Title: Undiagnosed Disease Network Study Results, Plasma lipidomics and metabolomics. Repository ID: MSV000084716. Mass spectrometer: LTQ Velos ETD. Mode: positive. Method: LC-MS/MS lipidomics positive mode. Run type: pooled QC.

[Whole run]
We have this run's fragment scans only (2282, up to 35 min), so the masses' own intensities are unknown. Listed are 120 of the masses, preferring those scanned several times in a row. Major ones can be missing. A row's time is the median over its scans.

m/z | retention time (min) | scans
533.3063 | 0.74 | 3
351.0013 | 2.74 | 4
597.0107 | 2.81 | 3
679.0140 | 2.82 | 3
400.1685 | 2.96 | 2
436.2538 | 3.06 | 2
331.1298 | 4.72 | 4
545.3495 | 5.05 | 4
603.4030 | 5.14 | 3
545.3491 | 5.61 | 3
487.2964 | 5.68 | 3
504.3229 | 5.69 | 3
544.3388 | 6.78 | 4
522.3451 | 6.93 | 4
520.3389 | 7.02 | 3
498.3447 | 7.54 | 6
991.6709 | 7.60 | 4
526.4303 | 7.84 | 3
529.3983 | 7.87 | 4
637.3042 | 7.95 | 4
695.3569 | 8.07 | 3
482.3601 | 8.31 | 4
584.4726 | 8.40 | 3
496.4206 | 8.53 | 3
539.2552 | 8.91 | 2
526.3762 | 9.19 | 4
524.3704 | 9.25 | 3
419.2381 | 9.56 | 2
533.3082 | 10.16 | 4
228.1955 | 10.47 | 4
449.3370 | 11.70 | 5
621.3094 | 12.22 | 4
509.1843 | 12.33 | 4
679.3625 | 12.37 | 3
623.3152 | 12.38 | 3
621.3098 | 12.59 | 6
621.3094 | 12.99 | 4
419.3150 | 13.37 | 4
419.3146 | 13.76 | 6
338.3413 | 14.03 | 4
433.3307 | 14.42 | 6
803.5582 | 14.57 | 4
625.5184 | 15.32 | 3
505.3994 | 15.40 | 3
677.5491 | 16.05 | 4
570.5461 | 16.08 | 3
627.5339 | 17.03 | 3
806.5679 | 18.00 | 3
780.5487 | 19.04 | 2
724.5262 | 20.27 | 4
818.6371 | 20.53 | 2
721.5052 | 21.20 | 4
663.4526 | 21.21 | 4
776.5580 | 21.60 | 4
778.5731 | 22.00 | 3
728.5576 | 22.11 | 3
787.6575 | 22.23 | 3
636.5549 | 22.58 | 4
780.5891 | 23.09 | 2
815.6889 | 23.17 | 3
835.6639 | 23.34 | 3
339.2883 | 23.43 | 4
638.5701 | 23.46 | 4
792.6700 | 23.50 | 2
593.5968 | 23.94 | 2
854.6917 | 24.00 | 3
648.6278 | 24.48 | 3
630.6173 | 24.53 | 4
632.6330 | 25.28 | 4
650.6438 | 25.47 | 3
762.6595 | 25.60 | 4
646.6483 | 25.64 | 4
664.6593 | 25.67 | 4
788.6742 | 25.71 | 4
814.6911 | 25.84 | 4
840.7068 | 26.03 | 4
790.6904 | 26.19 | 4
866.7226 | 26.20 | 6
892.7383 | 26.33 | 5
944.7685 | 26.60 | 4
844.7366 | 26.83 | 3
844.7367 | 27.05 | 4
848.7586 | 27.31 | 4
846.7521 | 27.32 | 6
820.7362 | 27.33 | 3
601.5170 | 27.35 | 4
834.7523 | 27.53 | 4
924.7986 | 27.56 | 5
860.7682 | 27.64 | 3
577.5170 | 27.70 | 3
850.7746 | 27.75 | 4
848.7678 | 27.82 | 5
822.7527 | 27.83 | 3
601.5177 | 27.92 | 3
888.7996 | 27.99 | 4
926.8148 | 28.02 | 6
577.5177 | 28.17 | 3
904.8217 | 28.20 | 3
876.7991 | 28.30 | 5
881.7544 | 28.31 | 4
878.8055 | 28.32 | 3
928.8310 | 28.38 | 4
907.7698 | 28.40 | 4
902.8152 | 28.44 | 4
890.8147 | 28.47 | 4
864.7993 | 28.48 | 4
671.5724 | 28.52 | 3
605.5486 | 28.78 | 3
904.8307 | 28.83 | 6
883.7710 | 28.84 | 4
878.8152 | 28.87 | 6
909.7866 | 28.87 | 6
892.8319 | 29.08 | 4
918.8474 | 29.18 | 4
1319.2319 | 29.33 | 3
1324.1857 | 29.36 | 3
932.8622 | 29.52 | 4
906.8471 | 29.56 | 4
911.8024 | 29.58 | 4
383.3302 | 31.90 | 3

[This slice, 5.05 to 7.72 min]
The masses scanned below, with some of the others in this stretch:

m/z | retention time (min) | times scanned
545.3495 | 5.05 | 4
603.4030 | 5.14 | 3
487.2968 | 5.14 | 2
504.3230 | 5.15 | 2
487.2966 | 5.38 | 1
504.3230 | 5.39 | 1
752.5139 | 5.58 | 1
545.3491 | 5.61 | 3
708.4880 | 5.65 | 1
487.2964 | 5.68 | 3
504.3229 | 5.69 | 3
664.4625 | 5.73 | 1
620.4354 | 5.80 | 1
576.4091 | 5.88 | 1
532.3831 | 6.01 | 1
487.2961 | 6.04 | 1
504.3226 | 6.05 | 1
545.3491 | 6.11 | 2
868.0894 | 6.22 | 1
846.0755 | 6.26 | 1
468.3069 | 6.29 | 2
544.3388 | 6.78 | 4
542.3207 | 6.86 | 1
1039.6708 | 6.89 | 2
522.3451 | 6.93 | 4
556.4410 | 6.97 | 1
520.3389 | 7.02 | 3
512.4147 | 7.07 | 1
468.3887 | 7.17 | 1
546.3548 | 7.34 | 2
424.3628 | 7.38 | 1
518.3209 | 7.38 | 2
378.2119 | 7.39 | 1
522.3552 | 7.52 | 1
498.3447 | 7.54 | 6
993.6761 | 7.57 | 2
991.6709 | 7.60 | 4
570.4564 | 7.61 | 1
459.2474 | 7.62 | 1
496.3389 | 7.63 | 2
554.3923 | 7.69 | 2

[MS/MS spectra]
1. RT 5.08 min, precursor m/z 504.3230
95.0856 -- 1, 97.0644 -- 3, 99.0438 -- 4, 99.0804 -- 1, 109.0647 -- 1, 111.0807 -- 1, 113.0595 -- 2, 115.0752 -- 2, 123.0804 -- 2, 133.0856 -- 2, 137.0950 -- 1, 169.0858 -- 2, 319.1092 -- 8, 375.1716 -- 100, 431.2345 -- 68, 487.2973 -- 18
Best ion formula, uncertain: C29H47NO4P+.
Ranked candidates for C29H43O4P [M+NH4]+:
CC(C)(C)c1cc2c(c(C(C)(C)C)c1)OP(=O)(O)Oc1c(cc(C(C)(C)C)cc1C(C)(C)C)C2 (47%)
none of these (53%)
Annotated peaks:
487.2973 = C29H44O4P+
431.2345 = C25H36O4P+
375.1716 = C21H28O4P+
319.1092 = C17H20O4P+

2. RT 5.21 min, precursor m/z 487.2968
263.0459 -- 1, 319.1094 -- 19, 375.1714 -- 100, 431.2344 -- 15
Tentatively CC(C)(C)c1cc2c(c(C(C)(C)C)c1)OP(=O)(O)Oc1c(cc(C(C)(C)C)cc1C(C)(C)C)C2 (C29H43O4P, [M+H]+). Likely class: Organic phosphoric acids and derivatives.
Ranked candidates for C29H43O4P [M+H]+:
CC(C)(C)c1cc2c(c(C(C)(C)C)c1)OP(=O)(O)Oc1c(cc(C(C)(C)C)cc1C(C)(C)C)C2 (54%)
CC(C)(C)c1ccc2c(C(C)(C)C)c1Cc1c(C(C)(C)C)ccc(c1C(C)(C)C)OP(=O)(O)O2 (4%)
COP1(=O)Oc2c(cc(C(C)(C)C)cc2C(C)(C)C)-c2cc(C(C)(C)C)cc(C(C)(C)C)c2O1 (4%)
CC(C)(C)c1cc2c(c(C(C)(C)C)c1)Cc1c(cc(C(C)(C)C)cc1C(C)(C)C)OP(=O)(O)O2 (4%)
none of these (34%)
Annotated peaks:
431.2344 = C25H36O4P+
375.1714 = C21H28O4P+
319.1094 = C17H20O4P+

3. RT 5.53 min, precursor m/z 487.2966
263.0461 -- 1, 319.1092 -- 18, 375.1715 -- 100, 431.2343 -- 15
Tentatively CC(C)(C)c1cc2c(c(C(C)(C)C)c1)OP(=O)(O)Oc1c(cc(C(C)(C)C)cc1C(C)(C)C)C2 (C29H43O4P, [M+H]+). Likely class: Organic phosphoric acids and derivatives.
Ranked candidates for C29H43O4P [M+H]+:
CC(C)(C)c1cc2c(c(C(C)(C)C)c1)OP(=O)(O)Oc1c(cc(C(C)(C)C)cc1C(C)(C)C)C2 (54%)
CC(C)(C)c1ccc2c(C(C)(C)C)c1Cc1c(C(C)(C)C)ccc(c1C(C)(C)C)OP(=O)(O)O2 (4%)
COP1(=O)Oc2c(cc(C(C)(C)C)cc2C(C)(C)C)-c2cc(C(C)(C)C)cc(C(C)(C)C)c2O1 (4%)
CC(C)(C)c1cc2c(c(C(C)(C)C)c1)Cc1c(cc(C(C)(C)C)cc1C(C)(C)C)OP(=O)(O)O2 (4%)
none of these (34%)
Annotated peaks:
431.2343 = C25H36O4P+
375.1715 = C21H28O4P+
319.1092 = C17H20O4P+

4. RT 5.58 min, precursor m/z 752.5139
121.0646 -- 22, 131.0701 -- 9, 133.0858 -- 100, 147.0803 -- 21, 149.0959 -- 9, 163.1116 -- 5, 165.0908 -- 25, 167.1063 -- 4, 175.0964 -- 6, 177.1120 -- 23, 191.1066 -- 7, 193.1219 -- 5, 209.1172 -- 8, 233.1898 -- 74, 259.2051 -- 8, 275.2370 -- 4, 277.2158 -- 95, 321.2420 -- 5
Tentatively CC(C)(C)CC(C)(C)c1ccc(OCCOCCOCCOCCOCCOCCOCCOCCOCCOCCOCCOCCO)cc1 or a related isomer (C38H70O13, [M+NH4]+).
Ranked candidates for C38H70O13 [M+NH4]+:
CC(C)(C)CC(C)(C)c1ccc(OCCOCCOCCOCCOCCOCCOCCOCCOCCOCCOCCOCCO)cc1 (42%)
CCCCCCCCc1ccc(OCCOCCOCCOCCOCCOCCOCCOCCOCCOCCOCCOCCO)cc1 (17%)
none of these (41%)
Annotated peaks:
321.2420 = C20H33O3+
277.2158 = C18H29O2+
259.2051 = C18H27O+
233.1898 = C16H25O+
209.1172 = C12H17O3+
193.1219 = C12H17O2+
191.1066 = C12H15O2+
177.1120 = C8H17O4+
175.0964 = C8H15O4+
167.1063 = C10H15O2+
165.0908 = C10H13O2+
163.1116 = C11H15O+
149.0959 = C10H13O+
147.0803 = C10H11O+
133.0858 = C6H13O3+
131.0701 = C6H11O3+
121.0646 = C8H9O+

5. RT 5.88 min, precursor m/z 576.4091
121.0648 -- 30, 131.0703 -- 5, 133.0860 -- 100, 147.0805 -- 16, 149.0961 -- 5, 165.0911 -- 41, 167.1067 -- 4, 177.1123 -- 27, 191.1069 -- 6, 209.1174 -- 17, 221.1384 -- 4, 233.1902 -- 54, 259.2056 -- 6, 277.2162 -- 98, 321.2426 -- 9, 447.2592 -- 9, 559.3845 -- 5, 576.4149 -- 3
Tentatively Anapoe-X-114, CC(C)(C)CC(C)(C)c1ccc(OCCOCCOCCOCCOCCOCCOCCOCCO)cc1 (C30H54O9, [M+NH4]+). Likely class: Benzene and substituted derivatives.
Ranked candidates for C30H54O9 [M+NH4]+:
Anapoe-X-114, CC(C)(C)CC(C)(C)c1ccc(OCCOCCOCCOCCOCCOCCOCCOCCO)cc1 (61%)
none of these (39%)
Annotated peaks:
576.4149 = C30H58NO9+ precursor
559.3845 = C30H55O9+
447.2592 = C22H39O9+
277.2162 = C18H29O2+
259.2056 = C18H27O+
233.1902 = C16H25O+
221.1384 = C10H21O5+
209.1174 = C12H17O3+
191.1069 = C12H15O2+
177.1123 = C8H17O4+
165.0911 = C10H13O2+
149.0961 = C10H13O+
147.0805 = C10H11O+
133.0860 = C6H13O3+
131.0703 = C6H11O3+
121.0648 = C8H9O+

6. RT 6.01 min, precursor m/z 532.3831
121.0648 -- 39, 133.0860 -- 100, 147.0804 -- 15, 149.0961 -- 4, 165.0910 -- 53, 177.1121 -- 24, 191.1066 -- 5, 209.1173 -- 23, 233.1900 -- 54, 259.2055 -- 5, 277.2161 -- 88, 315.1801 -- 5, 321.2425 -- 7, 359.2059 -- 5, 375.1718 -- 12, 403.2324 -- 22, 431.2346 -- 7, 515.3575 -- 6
Likely CC(C)(C)CC(C)(C)c1ccc(OCCOCCOCCOCCOCCOCCOCCO)cc1 (C28H50O8, [M+NH4]+).
Ranked candidates for C28H50O8 [M+NH4]+:
CC(C)(C)CC(C)(C)c1ccc(OCCOCCOCCOCCOCCOCCOCCO)cc1 (73%)
none of these (27%)
Annotated peaks:
515.3575 = C28H51O8+
403.2324 = C20H35O8+ (*c1ccc(OCCOCCOCCOCCOCCOCCOCCO)cc1)
359.2059 = C18H31O7+
315.1801 = C16H27O6+
277.2161 = C18H29O2+ (*CCOCCOc1ccc(C(C)(C)CC(C)(C)C)cc1)
259.2055 = C18H27O+
233.1900 = C16H25O+ (*CCOc1ccc(C(C)(C)CC(C)(C)C)cc1)
209.1173 = C12H17O3+
191.1066 = C12H15O2+
165.0910 = C10H13O2+
149.0961 = C10H13O+
147.0804 = C10H11O+
121.0648 = C8H9O+

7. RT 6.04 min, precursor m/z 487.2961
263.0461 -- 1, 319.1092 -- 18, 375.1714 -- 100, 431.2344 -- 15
Tentatively CC(C)(C)c1cc2c(c(C(C)(C)C)c1)OP(=O)(O)Oc1c(cc(C(C)(C)C)cc1C(C)(C)C)C2 (C29H43O4P, [M+H]+). Likely class: Organic phosphoric acids and derivatives.
Ranked candidates for C29H43O4P [M+H]+:
CC(C)(C)c1cc2c(c(C(C)(C)C)c1)OP(=O)(O)Oc1c(cc(C(C)(C)C)cc1C(C)(C)C)C2 (54%)
CC(C)(C)c1ccc2c(C(C)(C)C)c1Cc1c(C(C)(C)C)ccc(c1C(C)(C)C)OP(=O)(O)O2 (4%)
COP1(=O)Oc2c(cc(C(C)(C)C)cc2C(C)(C)C)-c2cc(C(C)(C)C)cc(C(C)(C)C)c2O1 (4%)
CC(C)(C)c1cc2c(c(C(C)(C)C)c1)Cc1c(cc(C(C)(C)C)cc1C(C)(C)C)OP(=O)(O)O2 (4%)
none of these (34%)
Annotated peaks:
431.2344 = C25H36O4P+
375.1714 = C21H28O4P+
319.1092 = C17H20O4P+

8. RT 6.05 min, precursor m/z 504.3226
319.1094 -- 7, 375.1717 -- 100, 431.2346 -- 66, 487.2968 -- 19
Elutes with scan 7, and the two masses fit one molecule, C29H43O4P, as [M+H]+ there and [M+NH4]+ here. So this ion is probably C29H47NO4P+.
Ranked candidates for C29H43O4P [M+NH4]+:
CC(C)(C)c1cc2c(c(C(C)(C)C)c1)OP(=O)(O)Oc1c(cc(C(C)(C)C)cc1C(C)(C)C)C2 (47%)
none of these (53%)
Annotated peaks:
487.2968 = C29H44O4P+
431.2346 = C25H36O4P+
375.1717 = C21H28O4P+
319.1094 = C17H20O4P+

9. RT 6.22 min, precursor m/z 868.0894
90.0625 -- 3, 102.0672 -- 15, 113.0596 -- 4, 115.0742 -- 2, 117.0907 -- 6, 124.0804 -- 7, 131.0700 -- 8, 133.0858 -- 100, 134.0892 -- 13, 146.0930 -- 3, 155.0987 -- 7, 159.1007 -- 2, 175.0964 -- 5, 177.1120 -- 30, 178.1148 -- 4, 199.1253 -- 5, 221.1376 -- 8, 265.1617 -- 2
Small ions: 133.0858 C6H13O3+, 131.0700 C6H11O3+, 117.0907 C6H13O2+. Possible markers: 133.0858 (polyethylene glycol unit). No confident formula. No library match.

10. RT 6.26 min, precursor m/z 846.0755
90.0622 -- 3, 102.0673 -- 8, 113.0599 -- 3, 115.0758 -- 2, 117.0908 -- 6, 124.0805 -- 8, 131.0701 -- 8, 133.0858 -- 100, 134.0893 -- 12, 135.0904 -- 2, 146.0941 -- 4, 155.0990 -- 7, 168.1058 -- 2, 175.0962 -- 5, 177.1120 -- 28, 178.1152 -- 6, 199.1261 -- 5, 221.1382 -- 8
Small ions: 133.0858 C6H13O3+, 131.0701 C6H11O3+, 117.0908 C6H13O2+. Possible markers: 133.0858 (polyethylene glycol unit). No confident formula. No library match.

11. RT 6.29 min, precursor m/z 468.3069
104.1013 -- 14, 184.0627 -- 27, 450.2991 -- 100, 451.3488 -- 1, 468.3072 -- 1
Best ion formula, uncertain: C22H47NO7P+.
Annotated peaks:
468.3072 = C22H47NO7P+ precursor
450.2991 = C22H45NO6P+

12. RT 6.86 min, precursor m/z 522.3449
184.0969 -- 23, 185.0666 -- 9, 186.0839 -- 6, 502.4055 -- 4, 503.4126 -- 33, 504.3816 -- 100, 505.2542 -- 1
Ion formula C26H51NO7P+; adduct and structure open. What was isolated is the M+2 isotope of that ion.

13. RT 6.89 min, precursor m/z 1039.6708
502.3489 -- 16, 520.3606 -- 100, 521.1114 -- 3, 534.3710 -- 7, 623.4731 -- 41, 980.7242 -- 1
Best ion formula, uncertain: C52H101N2O14P2+. This scan alone may not settle the call. Much of the strong signal is not assigned to this ion.

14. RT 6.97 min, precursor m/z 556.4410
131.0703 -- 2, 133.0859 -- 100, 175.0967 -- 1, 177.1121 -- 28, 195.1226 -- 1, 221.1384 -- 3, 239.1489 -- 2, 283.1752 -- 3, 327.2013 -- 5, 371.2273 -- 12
Tentatively Octaethylene glycol monododecyl ether, CCCCCCCCCCCCOCCOCCOCCOCCOCCOCCOCCOCCO or a related isomer (C28H58O9, [M+NH4]+). Likely class: Organooxygen compounds.
Annotated peaks:
371.2273 = C16H35O9+
327.2013 = C14H31O8+
177.1121 = C8H17O4+
133.0859 = C6H13O3+

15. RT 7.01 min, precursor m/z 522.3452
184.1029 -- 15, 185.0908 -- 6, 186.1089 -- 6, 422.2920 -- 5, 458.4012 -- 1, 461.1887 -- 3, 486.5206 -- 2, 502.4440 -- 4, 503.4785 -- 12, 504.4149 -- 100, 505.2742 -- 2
Best ion formula, uncertain: C26H51NO7P+. What was isolated is the M+2 isotope of that ion.

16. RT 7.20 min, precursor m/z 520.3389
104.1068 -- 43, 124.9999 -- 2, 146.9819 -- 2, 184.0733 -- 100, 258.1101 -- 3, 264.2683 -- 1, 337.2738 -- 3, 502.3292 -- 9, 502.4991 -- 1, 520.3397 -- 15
Likely formula C26H50NO7P ([M+H]+, ion C26H51NO7P+).
Annotated peaks:
520.3397 = C26H51NO7P+ precursor
502.3292 = C26H49NO6P+
184.0733 = C5H15NO4P+
104.1068 = C5H14NO+

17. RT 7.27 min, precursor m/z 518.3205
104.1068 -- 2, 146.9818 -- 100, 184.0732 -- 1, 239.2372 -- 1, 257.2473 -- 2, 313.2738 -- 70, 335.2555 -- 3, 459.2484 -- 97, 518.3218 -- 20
Tentatively the lipid LPC 16:0 (C24H50NO7P, [M+Na]+).
Annotated peaks:
518.3218 = C24H50NNaO7P+ precursor
459.2484 = C21H41NaO7P+
313.2738 = C19H37O3+
146.9818 = C2H5NaO4P+

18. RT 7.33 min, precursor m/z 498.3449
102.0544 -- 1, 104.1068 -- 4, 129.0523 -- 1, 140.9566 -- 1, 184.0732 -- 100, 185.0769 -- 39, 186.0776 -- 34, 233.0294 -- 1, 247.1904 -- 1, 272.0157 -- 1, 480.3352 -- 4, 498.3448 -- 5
Best ion formula, uncertain: C24H51NO7P+. What was isolated is the M+2 isotope of that ion.

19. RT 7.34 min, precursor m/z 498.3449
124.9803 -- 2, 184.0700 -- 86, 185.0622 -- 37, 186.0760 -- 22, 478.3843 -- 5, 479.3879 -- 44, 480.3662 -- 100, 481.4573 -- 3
Best ion formula, uncertain: C24H51NO7P+. What was isolated is the M+2 isotope of that ion.

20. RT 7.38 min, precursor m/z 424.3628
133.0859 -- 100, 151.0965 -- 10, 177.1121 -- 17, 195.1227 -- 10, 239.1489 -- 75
[M+NH4]+ of C22H46O6; probably Laureth-5, CCCCCCCCCCCCOCCOCCOCCOCCOCCO or a near isomer. Likely class: Organooxygen compounds.
Ranked candidates for C22H46O6 [M+NH4]+:
Laureth-5, CCCCCCCCCCCCOCCOCCOCCOCCOCCO (44%)
CCCCCCCCCCC(C)OCCOCCOCCOCCOCCO (17%)
CCCCCCCCCC(CC)OCCOCCOCCOCCOCCO (4%)
CCCCCCCC(CCCC)OCCOCCOCCOCCOCCO (3%)
none of these (32%)
Annotated peaks:
239.1489 = C10H23O6+
195.1227 = C8H19O5+
151.0965 = C6H15O4+

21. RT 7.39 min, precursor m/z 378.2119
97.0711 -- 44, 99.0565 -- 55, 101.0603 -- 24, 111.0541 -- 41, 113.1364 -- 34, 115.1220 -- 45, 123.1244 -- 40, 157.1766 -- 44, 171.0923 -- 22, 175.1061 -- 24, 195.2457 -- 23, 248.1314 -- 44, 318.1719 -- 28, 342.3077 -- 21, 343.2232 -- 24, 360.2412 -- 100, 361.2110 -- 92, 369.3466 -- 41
Small ions: 171.0923 C11H11N2+, 101.0603 C5H9O2+. No confident formula. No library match.

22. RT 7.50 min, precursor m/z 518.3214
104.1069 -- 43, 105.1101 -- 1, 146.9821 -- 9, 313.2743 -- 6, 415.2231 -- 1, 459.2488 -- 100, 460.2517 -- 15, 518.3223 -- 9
Likely the lipid LPC 16:0 (C24H50NO7P, [M+Na]+).
Annotated peaks:
518.3223 = C24H50NNaO7P+ precursor
459.2488 = C21H41NaO7P+
313.2743 = C19H37O3+
146.9821 = C2H5NaO4P+
104.1069 = C5H14NO+

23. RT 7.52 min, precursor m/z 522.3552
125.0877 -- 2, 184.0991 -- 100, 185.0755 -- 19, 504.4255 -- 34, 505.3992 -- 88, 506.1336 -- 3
Ion formula C26H53NO7P+; adduct and structure open. This scan alone may not settle the call. Much of the strong signal is not assigned to this ion.

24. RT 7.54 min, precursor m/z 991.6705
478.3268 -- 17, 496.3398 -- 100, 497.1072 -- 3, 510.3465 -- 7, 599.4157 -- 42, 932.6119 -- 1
Ion formula C48H101N2O14P2+; adduct and structure open. This scan alone may not settle the call.
Annotated peaks:
510.3465 = C25H54NO5P2+
478.3268 = C28H46O6+•

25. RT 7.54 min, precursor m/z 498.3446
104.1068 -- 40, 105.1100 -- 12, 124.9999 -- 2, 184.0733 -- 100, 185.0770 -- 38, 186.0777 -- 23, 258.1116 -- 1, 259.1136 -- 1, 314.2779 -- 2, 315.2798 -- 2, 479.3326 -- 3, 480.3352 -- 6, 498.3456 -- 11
Best ion formula, uncertain: C24H51NO7P+. What was isolated is the M+2 isotope of that ion.

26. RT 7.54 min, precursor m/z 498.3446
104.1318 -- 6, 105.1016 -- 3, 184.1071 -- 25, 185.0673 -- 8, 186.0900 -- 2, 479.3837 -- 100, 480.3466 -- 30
Best ion formula, uncertain: C24H51NO7P+. What was isolated is the M+2 isotope of that ion.

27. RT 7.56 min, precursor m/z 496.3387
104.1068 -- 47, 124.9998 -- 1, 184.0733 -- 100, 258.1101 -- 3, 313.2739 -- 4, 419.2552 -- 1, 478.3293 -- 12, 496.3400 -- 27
Level 3: LPC 16:0 | C24H50NO7P | [M+H]+.
Annotated peaks:
496.3400 = C24H51NO7P+ precursor
478.3293 = C24H49NO6P+
184.0733 = C5H15NO4P+
104.1068 = C5H14NO+

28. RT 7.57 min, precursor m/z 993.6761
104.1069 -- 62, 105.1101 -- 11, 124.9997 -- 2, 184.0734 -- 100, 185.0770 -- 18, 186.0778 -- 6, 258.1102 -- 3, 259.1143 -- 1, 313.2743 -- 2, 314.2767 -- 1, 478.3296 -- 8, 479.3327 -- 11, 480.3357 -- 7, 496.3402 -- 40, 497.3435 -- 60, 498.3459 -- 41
Best ion formula, uncertain: C48H101N2O14P2+. What was isolated is the M+2 isotope of that ion.

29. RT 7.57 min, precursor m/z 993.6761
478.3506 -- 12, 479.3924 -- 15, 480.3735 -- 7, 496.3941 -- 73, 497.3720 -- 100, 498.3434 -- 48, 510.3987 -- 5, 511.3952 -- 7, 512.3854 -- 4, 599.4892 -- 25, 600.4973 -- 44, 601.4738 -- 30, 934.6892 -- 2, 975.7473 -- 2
Best ion formula, uncertain: C48H101N2O14P2+. What was isolated is the M+2 isotope of that ion.

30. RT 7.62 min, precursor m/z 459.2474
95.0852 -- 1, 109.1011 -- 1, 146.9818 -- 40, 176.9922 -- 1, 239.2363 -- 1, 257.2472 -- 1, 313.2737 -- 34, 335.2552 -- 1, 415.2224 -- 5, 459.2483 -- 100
Tentatively C=COP(=O)(O)OCC(O)COC(=O)CCCCCCCCCCCCCCC or a related isomer (C21H41O7P, [M+Na]+). Likely class: Glycerophospholipids.
Ranked candidates for C21H41O7P [M+Na]+:
C=COP(=O)(O)OCC(O)COC(=O)CCCCCCCCCCCCCCC (25%)
CCCCCCCCCCCCCCCC(=O)OCC(O)COP1(=O)OCCO1 (in silico) (10%)
none of these (65%)
Annotated peaks:
459.2483 = C21H41NaO7P+ precursor
415.2224 = C19H37NaO6P+
313.2737 = C19H37O3+
146.9818 = C2H5NaO4P+

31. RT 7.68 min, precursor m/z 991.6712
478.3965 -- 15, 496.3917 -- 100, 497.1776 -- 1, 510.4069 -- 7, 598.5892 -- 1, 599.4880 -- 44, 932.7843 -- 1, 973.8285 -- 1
Elutes with scan 27, and together they fit one molecule, C24H50NO7P, as [M+H]+ there and [2M+H]+ here. That would make the ion C48H101N2O14P2+.
Annotated peaks:
599.4880 = C35H67O7+

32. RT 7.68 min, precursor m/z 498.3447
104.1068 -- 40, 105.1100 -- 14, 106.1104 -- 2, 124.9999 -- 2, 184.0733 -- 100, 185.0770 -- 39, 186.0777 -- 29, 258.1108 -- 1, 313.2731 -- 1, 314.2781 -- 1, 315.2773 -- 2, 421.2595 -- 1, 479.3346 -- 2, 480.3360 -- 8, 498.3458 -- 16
Best ion formula, uncertain: C24H51NO7P+. What was isolated is the M+2 isotope of that ion.

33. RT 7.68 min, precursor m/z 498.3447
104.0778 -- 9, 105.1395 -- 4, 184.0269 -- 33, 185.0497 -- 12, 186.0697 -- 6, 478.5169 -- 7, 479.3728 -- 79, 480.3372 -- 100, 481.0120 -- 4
Best ion formula, uncertain: C24H51NO7P+. What was isolated is the M+2 isotope of that ion.

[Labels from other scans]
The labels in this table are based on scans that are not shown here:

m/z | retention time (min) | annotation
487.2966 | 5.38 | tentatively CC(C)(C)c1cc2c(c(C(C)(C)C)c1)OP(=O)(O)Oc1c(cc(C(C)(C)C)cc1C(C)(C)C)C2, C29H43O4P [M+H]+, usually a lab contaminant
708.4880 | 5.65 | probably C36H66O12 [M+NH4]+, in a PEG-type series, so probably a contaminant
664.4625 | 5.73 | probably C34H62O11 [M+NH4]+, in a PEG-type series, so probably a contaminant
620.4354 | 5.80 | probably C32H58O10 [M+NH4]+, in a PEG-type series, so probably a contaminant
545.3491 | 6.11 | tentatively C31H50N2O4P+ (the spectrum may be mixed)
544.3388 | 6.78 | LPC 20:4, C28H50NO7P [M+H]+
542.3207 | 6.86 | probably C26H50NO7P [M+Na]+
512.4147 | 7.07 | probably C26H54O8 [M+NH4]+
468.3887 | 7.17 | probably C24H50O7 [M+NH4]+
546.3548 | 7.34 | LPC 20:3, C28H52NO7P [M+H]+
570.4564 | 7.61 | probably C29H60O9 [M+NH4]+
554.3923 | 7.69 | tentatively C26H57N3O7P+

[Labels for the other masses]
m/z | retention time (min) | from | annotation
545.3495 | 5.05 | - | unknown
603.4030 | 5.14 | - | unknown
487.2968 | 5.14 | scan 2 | tentatively CC(C)(C)c1cc2c(c(C(C)(C)C)c1)OP(=O)(O)Oc1c(cc(C(C)(C)C)cc1C(C)(C)C)C2, C29H43O4P [M+H]+, usually a lab contaminant
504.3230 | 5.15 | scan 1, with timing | probably [M+NH4]+ of the molecule that gives 487.2968 (C29H43O4P), usually a lab contaminant
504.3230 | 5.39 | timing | probably [M+NH4]+ of the molecule that gives 487.2966 (C29H43O4P), usually a lab contaminant
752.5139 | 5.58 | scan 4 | tentatively CC(C)(C)CC(C)(C)c1ccc(OCCOCCOCCOCCOCCOCCOCCOCCOCCOCCOCCOCCO)cc1 or an isomer, C38H70O13 [M+NH4]+, usually a lab contaminant
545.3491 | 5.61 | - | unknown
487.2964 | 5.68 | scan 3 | tentatively CC(C)(C)c1cc2c(c(C(C)(C)C)c1)OP(=O)(O)Oc1c(cc(C(C)(C)C)cc1C(C)(C)C)C2, C29H43O4P [M+H]+, usually a lab contaminant
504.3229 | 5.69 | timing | probably [M+NH4]+ of the molecule that gives 487.2964 (C29H43O4P), usually a lab contaminant
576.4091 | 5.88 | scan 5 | tentatively Anapoe-X-114, C30H54O9 [M+NH4]+, usually a lab contaminant
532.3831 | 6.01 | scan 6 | likely CC(C)(C)CC(C)(C)c1ccc(OCCOCCOCCOCCOCCOCCOCCO)cc1, C28H50O8 [M+NH4]+, usually a lab contaminant
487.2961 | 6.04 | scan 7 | tentatively CC(C)(C)c1cc2c(c(C(C)(C)C)c1)OP(=O)(O)Oc1c(cc(C(C)(C)C)cc1C(C)(C)C)C2, C29H43O4P [M+H]+, usually a lab contaminant
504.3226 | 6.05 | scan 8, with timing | probably [M+NH4]+ of the molecule that gives 487.2961 (C29H43O4P), usually a lab contaminant
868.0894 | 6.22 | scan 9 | unknown
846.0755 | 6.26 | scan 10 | unknown
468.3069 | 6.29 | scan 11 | tentatively C22H47NO7P+
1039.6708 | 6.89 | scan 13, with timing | probably [2M+H]+ of the molecule that gives 542.3207 (C26H50NO7P)
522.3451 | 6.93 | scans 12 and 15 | perhaps an isotope peak of C26H51NO7P+
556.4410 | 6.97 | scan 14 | tentatively Octaethylene glycol monododecyl ether or an isomer, C28H58O9 [M+NH4]+, usually a lab contaminant
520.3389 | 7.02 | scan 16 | probably C26H50NO7P [M+H]+
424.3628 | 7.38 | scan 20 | likely Laureth-5 or an isomer, C22H46O6 [M+NH4]+, usually a lab contaminant
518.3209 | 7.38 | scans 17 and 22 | likely LPC 16:0, C24H50NO7P [M+Na]+
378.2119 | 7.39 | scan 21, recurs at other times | unknown (perhaps background, or a peak's tail)
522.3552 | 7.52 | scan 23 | probably C26H53NO7P+ (the spectrum may be mixed)
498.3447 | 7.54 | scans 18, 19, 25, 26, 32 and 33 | perhaps an isotope peak of C24H51NO7P+
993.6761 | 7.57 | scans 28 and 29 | perhaps an isotope peak of C48H101N2O14P2+
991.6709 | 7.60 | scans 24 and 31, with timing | probably [2M+H]+ of the molecule that gives 496.3389 (LPC 16:0)
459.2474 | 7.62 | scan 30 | tentatively C=COP(=O)(O)OCC(O)COC(=O)CCCCCCCCCCCCCCC or an isomer, C21H41O7P [M+Na]+
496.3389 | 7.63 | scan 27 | LPC 16:0, C24H50NO7P [M+H]+

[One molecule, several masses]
- At 5.14 min, 2 masses probably come from one molecule, tentatively CC(C)(C)c1cc2c(c(C(C)(C)C)c1)OP(=O)(O)Oc1c(cc(C(C)(C)C)cc1C(C)(C)C)C2 (C29H43O4P), usually a lab contaminant: 487.2968 [M+H]+ and 504.3230 [M+NH4]+.
- At 5.38 min, 2 masses probably come from one molecule, tentatively CC(C)(C)c1cc2c(c(C(C)(C)C)c1)OP(=O)(O)Oc1c(cc(C(C)(C)C)cc1C(C)(C)C)C2 (C29H43O4P), usually a lab contaminant: 487.2966 [M+H]+ and 504.3230 [M+NH4]+.
- At 5.68 min, 2 masses probably come from one molecule, tentatively CC(C)(C)c1cc2c(c(C(C)(C)C)c1)OP(=O)(O)Oc1c(cc(C(C)(C)C)cc1C(C)(C)C)C2 (C29H43O4P), usually a lab contaminant: 487.2964 [M+H]+ and 504.3229 [M+NH4]+.
- At 6.04 min, 2 masses probably come from one molecule, tentatively CC(C)(C)c1cc2c(c(C(C)(C)C)c1)OP(=O)(O)Oc1c(cc(C(C)(C)C)cc1C(C)(C)C)C2 (C29H43O4P), usually a lab contaminant: 487.2961 [M+H]+ and 504.3226 [M+NH4]+.
- At 6.86 min, 2 masses probably come from one molecule, C26H50NO7P: 542.3207 [M+Na]+ and 1039.6708 [2M+H]+.
- At 7.63 min, 2 masses probably come from one molecule, LPC 16:0 (C24H50NO7P): 496.3389 [M+H]+ and 991.6709 [2M+H]+.